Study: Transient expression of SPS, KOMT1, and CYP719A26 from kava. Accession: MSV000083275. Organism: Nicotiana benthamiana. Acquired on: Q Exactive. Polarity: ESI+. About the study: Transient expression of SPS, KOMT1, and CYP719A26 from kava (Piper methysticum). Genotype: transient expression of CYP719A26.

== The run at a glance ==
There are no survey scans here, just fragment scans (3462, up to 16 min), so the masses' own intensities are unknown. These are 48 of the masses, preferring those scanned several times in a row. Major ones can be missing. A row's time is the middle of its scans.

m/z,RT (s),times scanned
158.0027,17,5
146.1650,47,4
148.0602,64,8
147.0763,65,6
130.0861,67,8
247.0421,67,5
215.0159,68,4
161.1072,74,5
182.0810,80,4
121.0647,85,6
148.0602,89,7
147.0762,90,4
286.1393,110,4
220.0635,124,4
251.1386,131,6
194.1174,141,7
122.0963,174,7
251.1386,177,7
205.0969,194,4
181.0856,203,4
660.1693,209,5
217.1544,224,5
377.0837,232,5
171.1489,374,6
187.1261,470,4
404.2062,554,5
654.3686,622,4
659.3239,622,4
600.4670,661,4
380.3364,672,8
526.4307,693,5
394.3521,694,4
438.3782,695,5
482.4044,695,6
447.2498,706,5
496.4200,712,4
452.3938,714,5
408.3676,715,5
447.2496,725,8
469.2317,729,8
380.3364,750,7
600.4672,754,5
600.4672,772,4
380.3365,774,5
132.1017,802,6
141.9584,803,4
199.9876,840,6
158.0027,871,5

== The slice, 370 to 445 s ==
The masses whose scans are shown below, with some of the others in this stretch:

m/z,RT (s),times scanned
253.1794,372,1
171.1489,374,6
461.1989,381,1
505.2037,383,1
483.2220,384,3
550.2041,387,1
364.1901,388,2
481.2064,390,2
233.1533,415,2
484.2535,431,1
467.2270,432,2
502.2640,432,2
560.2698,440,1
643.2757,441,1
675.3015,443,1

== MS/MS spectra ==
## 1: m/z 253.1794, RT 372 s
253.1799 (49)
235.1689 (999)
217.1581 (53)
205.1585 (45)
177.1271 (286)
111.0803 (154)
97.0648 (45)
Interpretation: Likely formula C15H24O3 ([M+H]+, ion C15H25O3+). Class: Prenol lipids.
Structure candidates for C15H24O3 [M+H]+, most likely first:
- Nootkatone-11,12-diol, CC1CC(=O)C=C2CCC(C(C)(O)CO)CC21C: 0.22
- CC1=CC(=O)CC(C)C12CCC(C(C)(O)CO)C2: 0.20
- CC1=C2CC(C(C)(O)CO)CCC2(C)CCC1=O: 0.18
- Rhinomilisin J, CC1CCC2=C(C1=O)C(C(C)(O)CO)CCC2C: 0.09
- CC1=C2CC(C(C)CO)CC(O)C2(C)CCC1=O: 0.05
- something else: 0.26
Peak formulas, by exact mass:
- 253.1799 = C15H25O3+ (precursor)
- 235.1689 = C15H23O2+ (H2O lost)
- 217.1581 = C15H21O+ (2 H2O lost)
- 205.1585 = C14H21O+ (CH4O2 lost)
- 177.1271 = C12H17O+ (C3H8O2 lost)
- 111.0803 = C7H11O+
- 97.0648 = C6H9O+

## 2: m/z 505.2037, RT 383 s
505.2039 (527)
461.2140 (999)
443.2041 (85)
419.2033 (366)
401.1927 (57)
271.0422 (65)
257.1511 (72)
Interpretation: Likely formula C24H34O10 ([M+Na]+, ion C24H34NaO10+). Class: Prenol lipids.
Peak formulas, by exact mass:
- 505.2039 = C24H34NaO10+ (precursor)
- 461.2140 = C23H34NaO8+ (CO2 lost)
- 443.2041 = C23H32NaO7+ (CH2O3 lost)
- 419.2033 = C21H32NaO7+ (C3H2O3 lost)
- 401.1927 = C21H30NaO6+
- 271.0422 = C9H12NaO8+
- 257.1511 = C15H22NaO2+

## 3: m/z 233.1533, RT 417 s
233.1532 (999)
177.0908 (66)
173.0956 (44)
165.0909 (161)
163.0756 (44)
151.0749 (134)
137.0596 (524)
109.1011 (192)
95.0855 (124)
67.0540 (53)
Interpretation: Likely formula C15H20O2 ([M+H]+, ion C15H21O2+).
Peak formulas, by exact mass:
- 233.1532 = C15H21O2+ (precursor)
- 177.0908 = C11H13O2+ (C4H8 lost)
- 173.0956 = C12H13O+ (C3H8O lost)
- 165.0909 = C10H13O2+ (C5H8 lost)
- 163.0756 = C10H11O2+ (C5H10 lost)
- 151.0749 = C9H11O2+ (C6H10 lost)
- 137.0596 = C8H9O2+ (C7H12 lost)
- 109.1011 = C8H13+
- 95.0855 = C7H11+
- 67.0540 = C5H7+

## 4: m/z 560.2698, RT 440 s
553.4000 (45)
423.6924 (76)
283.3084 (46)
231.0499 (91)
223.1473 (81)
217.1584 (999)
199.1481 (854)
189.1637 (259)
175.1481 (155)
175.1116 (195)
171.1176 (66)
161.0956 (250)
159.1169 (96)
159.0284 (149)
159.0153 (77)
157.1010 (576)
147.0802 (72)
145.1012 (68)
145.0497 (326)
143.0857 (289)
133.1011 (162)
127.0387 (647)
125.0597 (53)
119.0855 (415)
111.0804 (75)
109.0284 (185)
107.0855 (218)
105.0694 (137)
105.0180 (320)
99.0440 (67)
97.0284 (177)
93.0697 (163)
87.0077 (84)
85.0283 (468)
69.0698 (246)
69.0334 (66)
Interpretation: Likely formula C26H38O12 ([M+NH4]+, ion C26H42NO12+).
Peak formulas, by exact mass:
- 231.0499 = C9H11O7+
- 223.1473 = C17H19+
- 217.1584 = C15H21O+
- 199.1481 = C15H19+
- 189.1637 = C14H21+
- 175.1481 = C13H19+
- 175.1116 = C12H15O+
- 161.0956 = C11H13O+
- 159.1169 = C12H15+
- 159.0284 = C6H7O5+
- 157.1010 = C12H13+
- 147.0802 = C10H11O+
- 145.1012 = C11H13+
- 145.0497 = C6H9O4+
- 143.0857 = C11H11+
- 133.1011 = C10H13+
- 127.0387 = C6H7O3+
- 125.0597 = C7H9O2+
- 119.0855 = C9H11+
- 111.0804 = C7H11O+
- 109.0284 = C6H5O2+
- 107.0855 = C8H11+
- 105.0694 = C8H9+
- 105.0180 = C3H5O4+
- 99.0440 = C5H7O2+
- 97.0284 = C5H5O2+
- 93.0697 = C7H9+
- 87.0077 = C3H3O3+
- 85.0283 = C4H5O2+
- 69.0698 = C5H9+
- 69.0334 = C4H5O+

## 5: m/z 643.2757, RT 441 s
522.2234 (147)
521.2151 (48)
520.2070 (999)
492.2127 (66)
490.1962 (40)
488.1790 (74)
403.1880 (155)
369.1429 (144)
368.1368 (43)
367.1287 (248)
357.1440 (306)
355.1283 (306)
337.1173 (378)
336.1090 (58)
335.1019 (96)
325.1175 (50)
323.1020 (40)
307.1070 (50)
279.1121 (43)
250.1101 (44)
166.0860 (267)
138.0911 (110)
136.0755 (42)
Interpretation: Likely formula C35H38N4O8 ([M+H]+, ion C35H39N4O8+). Class: Tetrapyrroles and derivatives.
Peak formulas, by exact mass:
- 522.2234 = C28H32N3O7+
- 520.2070 = C28H30N3O7+
- 492.2127 = C27H30N3O6+
- 490.1962 = C27H28N3O6+
- 403.1880 = C24H25N3O3+•
- 367.1287 = C20H19N2O5+
- 357.1440 = C19H21N2O5+
- 355.1283 = C19H19N2O5+
- 337.1173 = C19H17N2O4+
- 335.1019 = C19H15N2O4+
- 325.1175 = C18H17N2O4+
- 323.1020 = C18H15N2O4+
- 307.1070 = C18H15N2O3+
- 279.1121 = C17H15N2O2+
- 166.0860 = C9H12NO2+
- 138.0911 = C8H12NO+
- 136.0755 = C8H10NO+

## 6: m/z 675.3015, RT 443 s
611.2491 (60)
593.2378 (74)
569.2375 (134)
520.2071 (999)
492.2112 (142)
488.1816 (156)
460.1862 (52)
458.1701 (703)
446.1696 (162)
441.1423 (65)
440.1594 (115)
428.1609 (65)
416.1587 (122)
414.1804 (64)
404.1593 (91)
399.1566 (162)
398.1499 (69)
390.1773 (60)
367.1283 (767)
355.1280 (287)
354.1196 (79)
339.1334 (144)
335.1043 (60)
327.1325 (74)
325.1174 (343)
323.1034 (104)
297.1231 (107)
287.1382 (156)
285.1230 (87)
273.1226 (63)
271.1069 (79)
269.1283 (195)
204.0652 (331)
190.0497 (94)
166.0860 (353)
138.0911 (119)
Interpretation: Likely formula C36H42N4O9 ([M+H]+, ion C36H43N4O9+).
Peak formulas, by exact mass:
- 611.2491 = C34H35N4O7+
- 593.2378 = C34H33N4O6+
- 569.2375 = C32H33N4O6+
- 520.2071 = C28H30N3O7+
- 492.2112 = C27H30N3O6+
- 488.1816 = C27H26N3O6+
- 460.1862 = C26H26N3O5+
- 458.1701 = C26H24N3O5+
- 446.1696 = C25H24N3O5+
- 440.1594 = C26H22N3O4+
- 428.1609 = C25H22N3O4+
- 414.1804 = C25H24N3O3+
- 404.1593 = C23H22N3O4+
- 399.1566 = C24H21N3O3+•
- 398.1499 = C24H20N3O3+
- 367.1283 = C20H19N2O5+
- 355.1280 = C19H19N2O5+
- 339.1334 = C19H19N2O4+
- 325.1174 = C18H17N2O4+
- 297.1231 = C17H17N2O3+
- 287.1382 = C16H19N2O3+
- 285.1230 = C16H17N2O3+
- 273.1226 = C15H17N2O3+
- 271.1069 = C15H15N2O3+
- 269.1283 = C16H17N2O2+
- 204.0652 = C11H10NO3+
- 190.0497 = C10H8NO3+
- 166.0860 = C9H12NO2+
- 138.0911 = C8H12NO+

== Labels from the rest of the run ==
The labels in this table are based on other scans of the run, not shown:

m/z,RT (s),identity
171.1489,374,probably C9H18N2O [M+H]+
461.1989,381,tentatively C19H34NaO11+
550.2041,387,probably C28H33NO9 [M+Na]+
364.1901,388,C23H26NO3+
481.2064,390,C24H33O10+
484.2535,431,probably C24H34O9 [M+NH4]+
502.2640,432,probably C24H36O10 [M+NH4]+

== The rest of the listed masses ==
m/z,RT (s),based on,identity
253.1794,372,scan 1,probably C15H24O3 [M+H]+
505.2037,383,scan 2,probably C24H34O10 [M+Na]+
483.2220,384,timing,probably [M+H]+ of the molecule that gives 505.2037 (C24H34O10)
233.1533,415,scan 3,probably C15H20O2 [M+H]+
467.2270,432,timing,probably [M+H-H2O]+ of the molecule that gives 502.2640 (C24H36O10)
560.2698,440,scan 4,probably C26H38O12 [M+NH4]+
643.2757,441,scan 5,probably C35H38N4O8 [M+H]+
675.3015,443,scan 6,probably C36H42N4O9 [M+H]+

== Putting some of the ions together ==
- At 383 s, 2 masses probably come from one molecule, C24H34O10: 505.2037 [M+Na]+ and 483.2220 [M+H]+.
- At 432 s, 2 masses probably come from one molecule, C24H36O10: 502.2640 [M+NH4]+ and 467.2270 [M+H-H2O]+.